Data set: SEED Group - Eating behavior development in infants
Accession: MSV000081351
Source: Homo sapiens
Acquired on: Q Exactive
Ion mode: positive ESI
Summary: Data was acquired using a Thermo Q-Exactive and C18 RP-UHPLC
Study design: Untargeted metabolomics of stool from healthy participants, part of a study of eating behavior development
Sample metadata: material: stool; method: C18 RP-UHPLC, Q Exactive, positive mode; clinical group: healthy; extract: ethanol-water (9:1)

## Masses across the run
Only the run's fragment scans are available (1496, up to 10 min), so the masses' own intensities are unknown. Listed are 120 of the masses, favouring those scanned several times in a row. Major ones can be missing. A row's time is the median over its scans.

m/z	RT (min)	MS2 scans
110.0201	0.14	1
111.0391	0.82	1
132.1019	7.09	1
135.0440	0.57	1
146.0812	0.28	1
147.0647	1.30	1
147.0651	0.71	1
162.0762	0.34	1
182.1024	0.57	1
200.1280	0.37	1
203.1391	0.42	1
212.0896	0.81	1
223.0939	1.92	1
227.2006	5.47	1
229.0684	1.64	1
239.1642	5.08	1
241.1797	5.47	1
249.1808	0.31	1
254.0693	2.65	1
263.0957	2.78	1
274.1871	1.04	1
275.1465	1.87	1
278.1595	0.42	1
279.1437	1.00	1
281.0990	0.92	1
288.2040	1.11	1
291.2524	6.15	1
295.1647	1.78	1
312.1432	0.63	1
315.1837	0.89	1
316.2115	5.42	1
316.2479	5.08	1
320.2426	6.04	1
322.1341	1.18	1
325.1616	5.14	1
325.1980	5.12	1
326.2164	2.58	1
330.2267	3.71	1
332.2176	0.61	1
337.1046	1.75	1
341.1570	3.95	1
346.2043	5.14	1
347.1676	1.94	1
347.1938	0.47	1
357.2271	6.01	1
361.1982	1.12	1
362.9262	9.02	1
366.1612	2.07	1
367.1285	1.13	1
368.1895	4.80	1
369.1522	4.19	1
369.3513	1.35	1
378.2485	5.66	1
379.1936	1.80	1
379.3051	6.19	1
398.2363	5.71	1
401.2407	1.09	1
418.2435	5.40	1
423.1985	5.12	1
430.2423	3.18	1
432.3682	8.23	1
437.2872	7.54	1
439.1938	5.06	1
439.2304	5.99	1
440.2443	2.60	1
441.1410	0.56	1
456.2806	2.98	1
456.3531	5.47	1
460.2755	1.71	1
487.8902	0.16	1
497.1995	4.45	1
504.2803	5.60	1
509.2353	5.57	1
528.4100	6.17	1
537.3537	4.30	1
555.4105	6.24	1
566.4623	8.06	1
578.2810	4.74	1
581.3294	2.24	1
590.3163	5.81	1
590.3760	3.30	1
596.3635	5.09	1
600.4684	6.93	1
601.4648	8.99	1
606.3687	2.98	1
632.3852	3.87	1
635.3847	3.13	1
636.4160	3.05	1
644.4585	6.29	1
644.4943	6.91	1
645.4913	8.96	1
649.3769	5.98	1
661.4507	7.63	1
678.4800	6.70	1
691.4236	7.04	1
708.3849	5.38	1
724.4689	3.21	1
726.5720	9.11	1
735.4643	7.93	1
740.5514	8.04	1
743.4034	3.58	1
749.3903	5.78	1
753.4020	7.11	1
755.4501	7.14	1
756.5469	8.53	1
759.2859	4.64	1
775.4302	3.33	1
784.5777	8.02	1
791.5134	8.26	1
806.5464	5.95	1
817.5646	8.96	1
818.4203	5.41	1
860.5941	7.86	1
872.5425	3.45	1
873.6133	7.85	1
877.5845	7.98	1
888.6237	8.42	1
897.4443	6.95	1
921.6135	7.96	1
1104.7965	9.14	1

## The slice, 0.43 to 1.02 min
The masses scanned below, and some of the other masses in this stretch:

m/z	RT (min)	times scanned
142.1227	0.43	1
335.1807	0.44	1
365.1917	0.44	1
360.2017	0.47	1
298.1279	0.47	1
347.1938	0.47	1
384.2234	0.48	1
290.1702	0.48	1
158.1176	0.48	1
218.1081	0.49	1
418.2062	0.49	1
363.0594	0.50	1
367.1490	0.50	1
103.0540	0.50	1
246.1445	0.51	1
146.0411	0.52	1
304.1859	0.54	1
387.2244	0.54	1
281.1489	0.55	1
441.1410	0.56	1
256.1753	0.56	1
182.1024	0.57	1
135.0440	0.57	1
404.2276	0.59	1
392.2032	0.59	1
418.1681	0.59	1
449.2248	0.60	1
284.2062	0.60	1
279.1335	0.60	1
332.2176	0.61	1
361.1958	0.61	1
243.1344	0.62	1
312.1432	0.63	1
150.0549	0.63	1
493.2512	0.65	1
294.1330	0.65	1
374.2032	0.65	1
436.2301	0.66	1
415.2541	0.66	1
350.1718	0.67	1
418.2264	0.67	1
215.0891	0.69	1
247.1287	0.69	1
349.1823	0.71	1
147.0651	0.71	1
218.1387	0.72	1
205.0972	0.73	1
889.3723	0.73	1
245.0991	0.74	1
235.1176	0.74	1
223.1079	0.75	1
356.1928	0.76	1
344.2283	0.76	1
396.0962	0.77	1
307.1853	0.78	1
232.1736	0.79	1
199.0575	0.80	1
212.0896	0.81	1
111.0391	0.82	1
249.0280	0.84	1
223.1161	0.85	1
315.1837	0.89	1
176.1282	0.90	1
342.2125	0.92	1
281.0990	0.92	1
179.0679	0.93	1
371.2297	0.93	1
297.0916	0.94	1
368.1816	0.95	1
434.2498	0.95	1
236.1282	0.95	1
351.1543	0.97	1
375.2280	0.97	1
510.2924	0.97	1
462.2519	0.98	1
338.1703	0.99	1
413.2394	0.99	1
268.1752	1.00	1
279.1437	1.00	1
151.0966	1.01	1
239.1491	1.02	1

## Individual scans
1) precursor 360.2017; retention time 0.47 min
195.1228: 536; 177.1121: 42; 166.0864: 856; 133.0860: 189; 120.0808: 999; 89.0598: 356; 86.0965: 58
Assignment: Candidate ion formulas, none certain: C17H30NO7+ 0.75. If C17H30NO7+: assigned ions: 195.1228 C8H19O5+, 177.1121 C8H17O4+, 166.0864 C9H12NO2+, 89.0598 C4H9O2+. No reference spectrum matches.

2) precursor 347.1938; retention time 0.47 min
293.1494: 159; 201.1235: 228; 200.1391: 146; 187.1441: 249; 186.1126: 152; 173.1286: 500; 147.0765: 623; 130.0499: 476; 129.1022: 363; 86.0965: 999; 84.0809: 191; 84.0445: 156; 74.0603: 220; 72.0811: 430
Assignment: Likely formula C14H26N4O6 ([M+H]+, ion C14H27N4O6+). Confidence 0.95.
Chance of each structure for C14H26N4O6 [M+H]+: 8% Leu-Ser-Gln, CC(C)CC(N)C(=O)NC(CO)C(=O)NC(CCC(N)=O)C(=O)O | 6% Ser-Leu-Gln, CC(C)CC(NC(=O)C(N)CO)C(=O)NC(CCC(N)=O)C(=O)O | 86% not listed
Peaks: 201.1235 = C9H17N2O3+ | 200.1391 = C9H18N3O2+ | 187.1441 = C9H19N2O2+ | 186.1126 = C9H16NO3+ | 173.1286 = C8H17N2O2+ | 147.0765 = C5H11N2O3+ | 130.0499 = C5H8NO3+ | 129.1022 = C6H13N2O+ | 86.0965 = C5H12N+ | 84.0809 = C5H10N+ | 84.0445 = C4H6NO+ | 74.0603 = C3H8NO+ | 72.0811 = C4H10N+

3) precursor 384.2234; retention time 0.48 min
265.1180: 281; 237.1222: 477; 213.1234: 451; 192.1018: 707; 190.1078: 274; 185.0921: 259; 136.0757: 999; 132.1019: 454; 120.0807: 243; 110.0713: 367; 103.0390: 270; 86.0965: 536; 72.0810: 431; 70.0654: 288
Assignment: Ion formula probably C17H30N5O5+. Another ion of the same compound would help confirm this. Confidence 0.59.
Peaks: 265.1180 = C13H17N2O4+ | 237.1222 = C10H15N5O2+• | 213.1234 = C10H17N2O3+ | 192.1018 = C11H14NO2+ | 185.0921 = C8H13N2O3+ | 136.0757 = C8H10NO+ | 132.1019 = C6H14NO2+ | 120.0807 = C8H10N+ | 110.0713 = C5H8N3+ | 103.0390 = C4H7O3+ | 86.0965 = C5H12N+ | 72.0810 = C4H10N+ | 70.0654 = C4H8N+

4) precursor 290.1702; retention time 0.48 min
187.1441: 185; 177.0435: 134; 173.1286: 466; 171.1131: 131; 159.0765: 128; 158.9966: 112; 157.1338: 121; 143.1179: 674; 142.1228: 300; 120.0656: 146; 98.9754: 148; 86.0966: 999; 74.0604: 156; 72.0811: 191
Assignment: Likely formula C12H23N3O5 ([M+H]+, ion C12H24N3O5+). Confidence 0.95.
Chance of each structure for C12H23N3O5 [M+H]+: 23% Gly-Ile-Thr, CCC(C)C(NC(=O)CN)C(=O)NC(C(=O)O)C(C)O | 5% Gly-Leu-Thr, CC(C)CC(NC(=O)CN)C(=O)NC(C(=O)O)C(C)O | 72% not listed
Peaks: 187.1441 = C9H19N2O2+ | 173.1286 = C8H17N2O2+ | 171.1131 = C8H15N2O2+ | 159.0765 = C6H11N2O3+ | 157.1338 = C8H17N2O+ | 143.1179 = C7H15N2O+ | 142.1228 = C8H16NO+ | 120.0656 = C4H10NO3+ | 86.0966 = C5H12N+ | 74.0604 = C3H8NO+ | 72.0811 = C4H10N+

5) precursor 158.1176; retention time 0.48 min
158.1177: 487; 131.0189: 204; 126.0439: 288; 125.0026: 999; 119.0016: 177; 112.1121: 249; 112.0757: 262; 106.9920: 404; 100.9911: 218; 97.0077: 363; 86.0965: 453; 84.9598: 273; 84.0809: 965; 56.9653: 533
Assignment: Likely formula C8H15NO2 ([M+H]+, ion C8H16NO2+). Some main peaks are unassigned, so the spectrum may be mixed.

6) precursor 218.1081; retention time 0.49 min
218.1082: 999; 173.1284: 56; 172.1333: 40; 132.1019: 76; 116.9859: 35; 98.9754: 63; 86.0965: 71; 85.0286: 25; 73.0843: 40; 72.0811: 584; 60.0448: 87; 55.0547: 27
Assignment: By mass alone: 173.1284 C8H17N2O2+, 172.1333 C9H18NO2+. No formula scored well. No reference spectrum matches.

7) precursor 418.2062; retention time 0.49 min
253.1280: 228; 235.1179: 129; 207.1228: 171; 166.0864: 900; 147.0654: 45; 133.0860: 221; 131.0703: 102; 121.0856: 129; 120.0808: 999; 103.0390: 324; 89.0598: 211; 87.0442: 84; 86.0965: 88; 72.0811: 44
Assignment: Candidate ion formulas, none certain: C19H32NO9+ 0.59. If C19H32NO9+: fragments: 253.1280 C10H21O7+, 235.1179 C10H19O6+, 207.1228 C9H19O5+, 166.0864 C9H12NO2+, 147.0654 C6H11O4+, 131.0703 C6H11O3+, 103.0390 C4H7O3+, 89.0598 C4H9O2+, 87.0442 C4H7O2+. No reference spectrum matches.

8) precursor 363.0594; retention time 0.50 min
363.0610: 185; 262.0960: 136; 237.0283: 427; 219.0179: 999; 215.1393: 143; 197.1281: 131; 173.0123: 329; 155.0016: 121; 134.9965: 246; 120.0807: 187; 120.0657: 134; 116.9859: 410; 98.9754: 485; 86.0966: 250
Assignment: By mass alone: 120.0807 C8H10N+, 120.0657 C4H10NO3+, 86.0966 C5H12N+. No formula scored well. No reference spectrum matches.

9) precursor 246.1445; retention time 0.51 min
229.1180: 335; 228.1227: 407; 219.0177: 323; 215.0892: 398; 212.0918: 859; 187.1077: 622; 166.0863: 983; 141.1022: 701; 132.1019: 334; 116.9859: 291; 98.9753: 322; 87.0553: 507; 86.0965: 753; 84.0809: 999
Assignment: Likely formula C10H19N3O4 ([M+H]+, ion C10H20N3O4+). Confidence 0.96.
Peaks: 229.1180 = C10H17N2O4+ | 187.1077 = C8H15N2O3+ | 166.0863 = C9H12NO2+ | 141.1022 = C7H13N2O+ | 132.1019 = C6H14NO2+ | 87.0553 = C3H7N2O+ | 86.0965 = C5H12N+ | 84.0809 = C5H10N+

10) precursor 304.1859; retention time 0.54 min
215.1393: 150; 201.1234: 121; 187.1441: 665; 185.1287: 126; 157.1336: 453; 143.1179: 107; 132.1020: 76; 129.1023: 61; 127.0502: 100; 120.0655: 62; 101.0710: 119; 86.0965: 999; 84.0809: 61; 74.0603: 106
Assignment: Likely formula C13H25N3O5 ([M+H]+, ion C13H26N3O5+). Confidence 0.97.
Chance of each structure for C13H25N3O5 [M+H]+: 11% Leu-Ala-Thr, CC(C)CC(N)C(=O)NC(C)C(=O)NC(C(=O)O)C(C)O | 89% not listed
Peaks: 215.1393 = C10H19N2O3+ | 201.1234 = C9H17N2O3+ | 187.1441 = C9H19N2O2+ | 185.1287 = C9H17N2O2+ | 157.1336 = C8H17N2O+ | 143.1179 = C7H15N2O+ | 132.1020 = C6H14NO2+ | 129.1023 = C6H13N2O+ | 127.0502 = C5H7N2O2+ | 120.0655 = C4H10NO3+ | 101.0710 = C4H9N2O+ | 86.0965 = C5H12N+ | 84.0809 = C5H10N+ | 74.0603 = C3H8NO+

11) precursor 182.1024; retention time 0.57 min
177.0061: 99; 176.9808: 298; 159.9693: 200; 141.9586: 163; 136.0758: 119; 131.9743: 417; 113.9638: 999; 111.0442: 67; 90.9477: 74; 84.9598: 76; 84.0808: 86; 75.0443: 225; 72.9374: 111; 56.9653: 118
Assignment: Composition C6H16NO5+; not identified further. A better scan would help confirm this. Some main peaks are unassigned, so the spectrum may be mixed.

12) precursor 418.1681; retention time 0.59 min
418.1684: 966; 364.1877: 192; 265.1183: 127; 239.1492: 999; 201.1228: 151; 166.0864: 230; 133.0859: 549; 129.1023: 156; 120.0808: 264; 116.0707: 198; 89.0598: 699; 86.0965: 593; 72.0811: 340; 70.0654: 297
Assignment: By mass alone: 129.1023 C6H13N2O+, 120.0808 C8H10N+, 116.0707 C5H10NO2+, 89.0598 C4H9O2+, 86.0965 C5H12N+, 72.0811 C4H10N+, 70.0654 C4H8N+. No formula scored well. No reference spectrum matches.

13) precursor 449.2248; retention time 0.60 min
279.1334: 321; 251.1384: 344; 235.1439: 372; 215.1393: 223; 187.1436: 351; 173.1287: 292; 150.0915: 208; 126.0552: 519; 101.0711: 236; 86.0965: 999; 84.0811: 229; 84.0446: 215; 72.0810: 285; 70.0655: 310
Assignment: Ion formula probably C18H33N4O9+. Another ion of the same compound would help confirm this. Confidence 0.65.
Peaks: 251.1384 = C13H19N2O3+ | 235.1439 = C13H19N2O2+ | 215.1393 = C10H19N2O3+ | 187.1436 = C9H19N2O2+ | 173.1287 = C8H17N2O2+ | 150.0915 = C9H12NO+ | 126.0552 = C6H8NO2+ | 101.0711 = C4H9N2O+ | 86.0965 = C5H12N+ | 84.0811 = C5H10N+ | 84.0446 = C4H6NO+ | 72.0810 = C4H10N+ | 70.0655 = C4H8N+

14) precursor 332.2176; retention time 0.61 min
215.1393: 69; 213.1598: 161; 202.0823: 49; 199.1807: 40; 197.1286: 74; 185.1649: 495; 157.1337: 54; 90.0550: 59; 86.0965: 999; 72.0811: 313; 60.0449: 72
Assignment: Likely formula C15H29N3O5 ([M+H]+, ion C15H30N3O5+). Confidence 0.96.
Peaks: 215.1393 = C10H19N2O3+ | 213.1598 = C11H21N2O2+ | 202.0823 = C7H12N3O4+ | 199.1807 = C11H23N2O+ | 197.1286 = C10H17N2O2+ | 185.1649 = C10H21N2O+ | 157.1337 = C8H17N2O+ | 90.0550 = C3H8NO2+ | 86.0965 = C5H12N+ | 72.0811 = C4H10N+ | 60.0449 = C2H6NO+

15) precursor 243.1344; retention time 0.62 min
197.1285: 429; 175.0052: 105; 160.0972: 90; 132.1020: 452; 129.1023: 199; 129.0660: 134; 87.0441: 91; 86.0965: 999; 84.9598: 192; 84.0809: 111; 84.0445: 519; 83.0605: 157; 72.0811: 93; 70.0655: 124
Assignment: Composition C11H19N2O4+; not identified further. Confidence 1.00.
Peaks: 197.1285 = C10H17N2O2+ | 160.0972 = C7H14NO3+ | 132.1020 = C6H14NO2+ | 129.1023 = C6H13N2O+ | 129.0660 = C5H9N2O2+ | 87.0441 = C4H7O2+ | 86.0965 = C5H12N+ | 84.0809 = C5H10N+ | 84.0445 = C4H6NO+ | 83.0605 = C4H7N2+ | 72.0811 = C4H10N+ | 70.0655 = C4H8N+

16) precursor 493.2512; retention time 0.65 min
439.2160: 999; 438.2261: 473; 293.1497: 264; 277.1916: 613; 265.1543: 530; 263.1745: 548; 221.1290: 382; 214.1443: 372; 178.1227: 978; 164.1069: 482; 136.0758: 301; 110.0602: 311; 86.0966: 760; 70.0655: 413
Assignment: Ion formula probably C20H37N4O10+. Another ion of the same compound would help confirm this. Confidence 0.52.
Peaks: 277.1916 = C16H25N2O2+ | 265.1543 = C14H21N2O3+ | 263.1745 = C15H23N2O2+ | 221.1290 = C12H17N2O2+ | 214.1443 = C11H20NO3+ | 178.1227 = C11H16NO+ | 164.1069 = C10H14NO+ | 136.0758 = C8H10NO+ | 110.0602 = C6H8NO+ | 86.0966 = C5H12N+ | 70.0655 = C4H8N+

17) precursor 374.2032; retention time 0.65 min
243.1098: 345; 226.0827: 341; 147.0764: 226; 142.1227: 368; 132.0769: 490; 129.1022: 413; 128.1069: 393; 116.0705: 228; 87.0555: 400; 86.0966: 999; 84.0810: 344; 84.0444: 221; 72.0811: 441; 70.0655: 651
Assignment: Likely formula C15H27N5O6 ([M+H]+, ion C15H28N5O6+). Confidence 0.96.
Chance of each structure for C15H27N5O6 [M+H]+: 9% Asn-Gln-Ile, CCC(C)C(NC(=O)C(CCC(N)=O)NC(=O)C(N)CC(N)=O)C(=O)O | 7% Asn-Gln-Leu, CC(C)CC(NC(=O)C(CCC(N)=O)NC(=O)C(N)CC(N)=O)C(=O)O | 84% not listed
Peaks: 243.1098 = C9H15N4O4+ | 226.0827 = C9H12N3O4+ | 147.0764 = C5H11N2O3+ | 142.1227 = C8H16NO+ | 132.0769 = C4H10N3O2+ | 129.1022 = C6H13N2O+ | 128.1069 = C7H14NO+ | 116.0705 = C5H10NO2+ | 87.0555 = C3H7N2O+ | 86.0966 = C5H12N+ | 84.0810 = C5H10N+ | 84.0444 = C4H6NO+ | 72.0811 = C4H10N+ | 70.0655 = C4H8N+

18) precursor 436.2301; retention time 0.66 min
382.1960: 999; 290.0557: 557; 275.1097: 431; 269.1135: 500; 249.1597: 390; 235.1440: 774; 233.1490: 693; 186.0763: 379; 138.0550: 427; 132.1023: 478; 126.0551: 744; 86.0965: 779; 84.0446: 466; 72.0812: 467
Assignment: Ion formula probably C18H34N3O9+. A better scan would help confirm this. Confidence 0.56.
Peaks: 382.1960 = C18H28N3O6+ | 275.1097 = C7H19N2O9+ | 235.1440 = C13H19N2O2+ | 233.1490 = C10H21N2O4+ | 186.0763 = C8H12NO4+ | 138.0550 = C7H8NO2+ | 132.1023 = C6H14NO2+ | 126.0551 = C6H8NO2+ | 86.0965 = C5H12N+ | 84.0446 = C4H6NO+ | 72.0812 = C4H10N+

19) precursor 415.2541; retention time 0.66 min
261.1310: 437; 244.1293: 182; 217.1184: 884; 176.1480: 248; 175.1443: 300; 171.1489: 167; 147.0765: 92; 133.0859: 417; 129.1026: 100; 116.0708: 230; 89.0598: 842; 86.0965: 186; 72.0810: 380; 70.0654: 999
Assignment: Likely formula C19H34N4O6 ([M+H]+, ion C19H35N4O6+). Confidence 0.95.
Peaks: 244.1293 = C10H18N3O4+ | 217.1184 = C9H17N2O4+ | 175.1443 = C8H19N2O2+ | 171.1489 = C9H19N2O+ | 147.0765 = C5H11N2O3+ | 129.1026 = C6H13N2O+ | 116.0708 = C5H10NO2+ | 89.0598 = C4H9O2+ | 86.0965 = C5H12N+ | 72.0810 = C4H10N+ | 70.0654 = C4H8N+

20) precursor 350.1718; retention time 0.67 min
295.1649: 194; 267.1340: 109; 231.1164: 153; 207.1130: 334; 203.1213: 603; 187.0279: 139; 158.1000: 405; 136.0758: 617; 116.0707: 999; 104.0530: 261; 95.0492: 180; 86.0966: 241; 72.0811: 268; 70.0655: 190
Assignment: By mass alone: 136.0758 C8H10NO+, 116.0707 C5H10NO2+, 95.0492 C6H7O+, 86.0966 C5H12N+, 72.0811 C4H10N+, 70.0655 C4H8N+. No formula scored well. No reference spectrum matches.

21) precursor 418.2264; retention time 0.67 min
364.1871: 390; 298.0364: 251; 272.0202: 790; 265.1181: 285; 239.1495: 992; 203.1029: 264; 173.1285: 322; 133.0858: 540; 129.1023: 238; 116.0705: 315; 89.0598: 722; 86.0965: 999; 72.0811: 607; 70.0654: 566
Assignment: Ion formula probably C16H36NO11+. A better scan would help confirm this. Confidence 0.73.
Peaks: 239.1495 = C10H23O6+ | 89.0598 = C4H9O2+

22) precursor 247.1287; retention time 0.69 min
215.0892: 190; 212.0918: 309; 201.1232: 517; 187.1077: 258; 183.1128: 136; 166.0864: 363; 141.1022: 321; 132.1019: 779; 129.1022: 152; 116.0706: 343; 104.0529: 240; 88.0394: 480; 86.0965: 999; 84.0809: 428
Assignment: Putatively aspartylleucine (C10H18N2O5, [M+H]+): CC(C)CC(NC(=O)C(N)CC(=O)O)C(=O)O No standard was run, so an isomer is possible.
Peaks: 212.0918 = C10H14NO4+ | 201.1232 = C9H17N2O3+ | 187.1077 = C8H15N2O3+ | 183.1128 = C9H15N2O2+ | 166.0864 = C9H12NO2+ | 141.1022 = C7H13N2O+ | 132.1019 = C6H14NO2+ | 129.1022 = C6H13N2O+ | 116.0706 = C5H10NO2+ | 88.0394 = C3H6NO2+ | 86.0965 = C5H12N+ | 84.0809 = C5H10N+

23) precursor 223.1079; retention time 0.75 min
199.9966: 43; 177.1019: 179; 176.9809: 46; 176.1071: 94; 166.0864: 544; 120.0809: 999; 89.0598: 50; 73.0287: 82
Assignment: Tentative: Glycyl-L-phenylalanine (C11H14N2O3, [M+H]+), C(=O)(O)C(Cc1ccccc1)NC(=O)CN, or a close isomer.
Peaks: 177.1019 = C10H13N2O+ | 166.0864 = C9H12NO2+ | 120.0809 = C8H10N+

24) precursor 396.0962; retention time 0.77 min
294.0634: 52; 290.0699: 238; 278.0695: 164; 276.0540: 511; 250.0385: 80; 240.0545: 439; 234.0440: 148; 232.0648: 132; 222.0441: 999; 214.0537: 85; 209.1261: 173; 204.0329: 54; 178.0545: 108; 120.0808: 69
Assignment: Neutral losses: C6H10O5 to 234.0440. By mass alone: 120.0808 C8H10N+. Candidate ion formulas, none certain: C17H19ClN3O6+ 0.14. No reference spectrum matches.

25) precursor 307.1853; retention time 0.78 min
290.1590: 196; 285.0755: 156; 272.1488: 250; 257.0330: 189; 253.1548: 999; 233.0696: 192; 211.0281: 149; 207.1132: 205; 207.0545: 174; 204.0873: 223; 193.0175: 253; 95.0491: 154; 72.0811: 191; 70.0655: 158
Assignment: Neutral losses: NH3 to 290.1590, H2O + NH3 to 272.1488, 3 H2O to 253.1548. Candidate ion formulas, none certain: C13H27N2O6+ 0.77. If right, neutral C13H26N2O6, [M+H]+. If C13H27N2O6+: assigned product ions: 290.1590 C13H24NO6+, 272.1488 C13H22NO5+, 253.1548 C13H21N2O3+, 207.1132 C11H15N2O2+, 204.0873 C8H14NO5+, 95.0491 C6H7O+, 72.0811 C4H10N+, 70.0655 C4H8N+. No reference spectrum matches.

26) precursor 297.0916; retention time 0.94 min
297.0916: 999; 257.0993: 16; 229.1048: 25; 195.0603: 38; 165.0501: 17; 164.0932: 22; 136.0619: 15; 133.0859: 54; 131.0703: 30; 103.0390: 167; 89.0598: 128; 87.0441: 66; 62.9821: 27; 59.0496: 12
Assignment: By mass alone: 136.0619 C5H6N5+, 131.0703 C6H11O3+, 103.0390 C4H7O3+, 89.0598 C4H9O2+, 87.0441 C4H7O2+, 59.0496 C3H7O+. No formula scored well. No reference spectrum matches.

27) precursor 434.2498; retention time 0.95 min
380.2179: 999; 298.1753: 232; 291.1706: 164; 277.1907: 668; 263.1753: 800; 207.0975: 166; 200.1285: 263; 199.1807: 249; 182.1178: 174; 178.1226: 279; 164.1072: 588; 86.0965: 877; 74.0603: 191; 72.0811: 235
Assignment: Neutral losses: 3 H2O to 380.2179. By mass alone: 164.1072 C10H14NO+, 86.0965 C5H12N+, 74.0603 C3H8NO+, 72.0811 C4H10N+. No formula scored well. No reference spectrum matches.

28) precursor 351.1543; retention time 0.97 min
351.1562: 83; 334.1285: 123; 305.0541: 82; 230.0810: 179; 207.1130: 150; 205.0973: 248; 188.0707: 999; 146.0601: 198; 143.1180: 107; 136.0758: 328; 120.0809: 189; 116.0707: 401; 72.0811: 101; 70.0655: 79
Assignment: Likely formula C17H22N2O6 ([M+H]+, ion C17H23N2O6+). Confidence 0.94.
Peaks: 351.1562 = C17H23N2O6+ precursor | 334.1285 = C17H20NO6+ | 230.0810 = C13H12NO3+ | 207.1130 = C11H15N2O2+ | 205.0973 = C11H13N2O2+ | 188.0707 = C11H10NO2+ | 146.0601 = C9H8NO+ | 143.1180 = C7H15N2O+ | 136.0758 = C8H10NO+ | 120.0809 = C8H10N+ | 116.0707 = C5H10NO2+ | 72.0811 = C4H10N+ | 70.0655 = C4H8N+

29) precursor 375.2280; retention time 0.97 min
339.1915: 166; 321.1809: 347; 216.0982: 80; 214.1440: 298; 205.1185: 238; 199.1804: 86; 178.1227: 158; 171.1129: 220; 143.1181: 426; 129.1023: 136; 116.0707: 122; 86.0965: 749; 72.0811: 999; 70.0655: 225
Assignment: Candidate ion formulas, none certain: C21H31N2O4+ 0.60. If right, neutral C21H30N2O4, [M+H]+. If C21H31N2O4+: fragment formulas: 321.1809 C17H25N2O4+, 214.1440 C11H20NO3+, 205.1185 C8H17N2O4+, 199.1804 C11H23N2O+, 178.1227 C11H16NO+, 171.1129 C8H15N2O2+, 143.1181 C7H15N2O+, 129.1023 C6H13N2O+, 116.0707 C5H10NO2+, 86.0965 C5H12N+, 72.0811 C4H10N+, 70.0655 C4H8N+. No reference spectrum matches.

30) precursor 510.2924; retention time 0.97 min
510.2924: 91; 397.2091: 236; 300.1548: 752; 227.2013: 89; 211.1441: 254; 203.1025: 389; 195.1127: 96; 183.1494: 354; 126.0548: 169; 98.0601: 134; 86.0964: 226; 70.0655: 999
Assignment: Likely formula C24H39N5O7 ([M+H]+, ion C24H40N5O7+). Confidence 0.94.
Peaks: 510.2924 = C24H40N5O7+ precursor | 397.2091 = C18H29N4O6+ | 300.1548 = C13H22N3O5+ | 227.2013 = C14H27O2+ | 211.1441 = C11H19N2O2+ | 203.1025 = C8H15N2O4+ | 195.1127 = C10H15N2O2+ | 183.1494 = C10H19N2O+ | 126.0548 = C6H8NO2+ | 98.0601 = C5H8NO+ | 86.0964 = C5H12N+ | 70.0655 = C4H8N+

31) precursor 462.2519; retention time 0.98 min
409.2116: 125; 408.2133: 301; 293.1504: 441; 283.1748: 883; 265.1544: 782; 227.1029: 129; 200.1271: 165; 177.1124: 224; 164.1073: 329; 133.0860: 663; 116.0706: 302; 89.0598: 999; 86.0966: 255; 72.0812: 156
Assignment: Ion formula probably C18H40NO12+. Another ion of the same compound would help confirm this. Confidence 0.52.
Peaks: 283.1748 = C12H27O7+ | 177.1124 = C8H17O4+ | 164.1073 = C10H14NO+ | 116.0706 = C5H10NO2+ | 89.0598 = C4H9O2+ | 86.0966 = C5H12N+ | 72.0812 = C4H10N+

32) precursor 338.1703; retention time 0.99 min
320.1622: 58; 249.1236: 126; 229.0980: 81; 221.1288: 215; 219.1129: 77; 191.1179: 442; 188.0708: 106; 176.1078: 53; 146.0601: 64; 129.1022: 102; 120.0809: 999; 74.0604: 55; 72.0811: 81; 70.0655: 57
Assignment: Likely formula C16H23N3O5 ([M+H]+, ion C16H24N3O5+). Confidence 0.92.
Chance of each structure for C16H23N3O5 [M+H]+: 7% Gly-Val-Tyr, CC(C)C(NC(=O)CN)C(=O)NC(Cc1ccc(O)cc1)C(=O)O | 6% Val-Gly-Tyr, CC(C)C(N)C(=O)NCC(=O)NC(Cc1ccc(O)cc1)C(=O)O | 87% not listed
Peaks: 249.1236 = C13H17N2O3+ | 229.0980 = C13H13N2O2+ | 221.1288 = C12H17N2O2+ | 219.1129 = C12H15N2O2+ | 191.1179 = C11H15N2O+ | 188.0708 = C11H10NO2+ | 176.1078 = C11H14NO+ | 146.0601 = C9H8NO+ | 129.1022 = C6H13N2O+ | 120.0809 = C8H10N+ | 74.0604 = C3H8NO+ | 72.0811 = C4H10N+ | 70.0655 = C4H8N+

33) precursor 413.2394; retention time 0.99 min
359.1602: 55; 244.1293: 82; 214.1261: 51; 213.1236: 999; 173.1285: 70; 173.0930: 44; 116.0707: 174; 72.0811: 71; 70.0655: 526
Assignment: Likely formula C19H32N4O6 ([M+H]+, ion C19H33N4O6+). Confidence 0.99. Class: Polypeptides.
Peaks: 244.1293 = C10H18N3O4+ | 213.1236 = C10H17N2O3+ | 173.1285 = C8H17N2O2+ | 173.0930 = C7H13N2O3+ | 116.0707 = C5H10NO2+ | 72.0811 = C4H10N+ | 70.0655 = C4H8N+

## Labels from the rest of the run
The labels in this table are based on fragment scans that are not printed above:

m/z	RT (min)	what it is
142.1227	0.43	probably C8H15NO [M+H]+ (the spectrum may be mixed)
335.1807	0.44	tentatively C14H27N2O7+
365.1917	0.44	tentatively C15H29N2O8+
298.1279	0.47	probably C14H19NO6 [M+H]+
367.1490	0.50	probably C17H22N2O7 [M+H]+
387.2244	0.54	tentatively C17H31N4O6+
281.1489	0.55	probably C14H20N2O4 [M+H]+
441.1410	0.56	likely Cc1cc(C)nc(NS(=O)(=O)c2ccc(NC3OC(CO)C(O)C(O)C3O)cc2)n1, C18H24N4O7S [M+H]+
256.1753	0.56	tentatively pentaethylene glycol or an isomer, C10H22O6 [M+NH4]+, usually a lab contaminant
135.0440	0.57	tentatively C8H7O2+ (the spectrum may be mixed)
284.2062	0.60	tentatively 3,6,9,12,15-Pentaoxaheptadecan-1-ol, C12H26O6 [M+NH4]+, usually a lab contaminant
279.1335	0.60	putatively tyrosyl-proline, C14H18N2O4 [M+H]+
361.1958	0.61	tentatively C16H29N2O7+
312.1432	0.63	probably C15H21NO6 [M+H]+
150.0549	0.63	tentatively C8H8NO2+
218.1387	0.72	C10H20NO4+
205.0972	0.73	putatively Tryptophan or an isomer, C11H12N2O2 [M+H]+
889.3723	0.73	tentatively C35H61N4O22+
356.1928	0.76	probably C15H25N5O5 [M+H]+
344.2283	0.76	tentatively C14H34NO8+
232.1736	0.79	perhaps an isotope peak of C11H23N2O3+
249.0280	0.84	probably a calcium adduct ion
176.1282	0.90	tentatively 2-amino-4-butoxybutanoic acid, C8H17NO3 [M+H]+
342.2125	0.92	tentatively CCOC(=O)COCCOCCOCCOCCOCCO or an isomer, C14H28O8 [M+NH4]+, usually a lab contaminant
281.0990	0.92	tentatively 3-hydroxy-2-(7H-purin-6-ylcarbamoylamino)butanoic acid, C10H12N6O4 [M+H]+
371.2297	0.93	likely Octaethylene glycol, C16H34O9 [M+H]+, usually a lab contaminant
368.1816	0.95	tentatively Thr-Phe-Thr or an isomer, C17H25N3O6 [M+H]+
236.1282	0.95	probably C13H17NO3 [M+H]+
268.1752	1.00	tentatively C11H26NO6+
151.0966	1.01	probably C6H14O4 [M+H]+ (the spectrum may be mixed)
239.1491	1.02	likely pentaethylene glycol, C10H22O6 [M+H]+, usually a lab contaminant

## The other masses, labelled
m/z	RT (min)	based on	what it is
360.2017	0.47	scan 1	not assigned
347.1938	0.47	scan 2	probably C14H26N4O6 [M+H]+
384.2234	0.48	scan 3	tentatively C17H30N5O5+
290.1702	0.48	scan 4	probably C12H23N3O5 [M+H]+
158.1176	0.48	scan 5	probably C8H15NO2 [M+H]+ (the spectrum may be mixed)
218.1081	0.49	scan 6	not assigned
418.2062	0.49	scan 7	not assigned
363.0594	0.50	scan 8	not assigned
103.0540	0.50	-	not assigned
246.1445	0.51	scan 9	probably C10H19N3O4 [M+H]+
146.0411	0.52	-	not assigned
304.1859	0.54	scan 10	probably C13H25N3O5 [M+H]+
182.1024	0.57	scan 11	probably C6H16NO5+ (the spectrum may be mixed)
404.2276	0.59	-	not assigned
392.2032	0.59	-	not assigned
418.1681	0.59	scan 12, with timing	probably [M+2Na-H]+ of the molecule that gives 374.2032 (C15H27N5O6)
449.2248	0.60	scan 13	tentatively C18H33N4O9+
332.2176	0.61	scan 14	probably C15H29N3O5 [M+H]+
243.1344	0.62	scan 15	C11H19N2O4+
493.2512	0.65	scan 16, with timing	probably [2M+H]+ of the molecule that gives 247.1287 (putatively aspartylleucine or an isomer)
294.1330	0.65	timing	probably [M+H-H2O]+ of the molecule that gives 312.1432 (C15H21NO6)
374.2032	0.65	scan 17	probably C15H27N5O6 [M+H]+
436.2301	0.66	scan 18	tentatively C18H34N3O9+
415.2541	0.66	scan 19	probably C19H34N4O6 [M+H]+
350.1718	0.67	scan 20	not assigned
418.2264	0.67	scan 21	tentatively C16H36NO11+
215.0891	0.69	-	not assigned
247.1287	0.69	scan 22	putatively aspartylleucine or an isomer, C10H18N2O5 [M+H]+
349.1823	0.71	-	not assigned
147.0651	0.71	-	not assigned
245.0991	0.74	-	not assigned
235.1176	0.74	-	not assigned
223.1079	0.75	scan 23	tentatively Glycyl-L-phenylalanine or an isomer, C11H14N2O3 [M+H]+
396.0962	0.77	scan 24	not assigned
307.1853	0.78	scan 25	not assigned
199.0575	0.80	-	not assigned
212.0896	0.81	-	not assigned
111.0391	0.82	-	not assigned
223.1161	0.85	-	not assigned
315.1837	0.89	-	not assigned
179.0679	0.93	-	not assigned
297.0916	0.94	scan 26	not assigned
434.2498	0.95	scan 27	not assigned
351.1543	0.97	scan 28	probably C17H22N2O6 [M+H]+
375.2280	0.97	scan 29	not assigned
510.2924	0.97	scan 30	probably C24H39N5O7 [M+H]+
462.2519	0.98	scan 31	tentatively C18H40NO12+
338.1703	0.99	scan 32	probably C16H23N3O5 [M+H]+
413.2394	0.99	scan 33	probably C19H32N4O6 [M+H]+
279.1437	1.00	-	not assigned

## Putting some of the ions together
- At 0.63 min, 2 masses probably come from one molecule, C15H21NO6: 312.1432 [M+H]+ and 294.1330 [M+H-H2O]+.
- At 0.65 min, 2 masses probably come from one molecule, C15H27N5O6: 374.2032 [M+H]+ and 418.1681 [M+2Na-H]+.
- At 0.69 min, 2 masses probably come from one molecule, putatively aspartylleucine or an isomer (C10H18N2O5): 247.1287 [M+H]+ and 493.2512 [2M+H]+.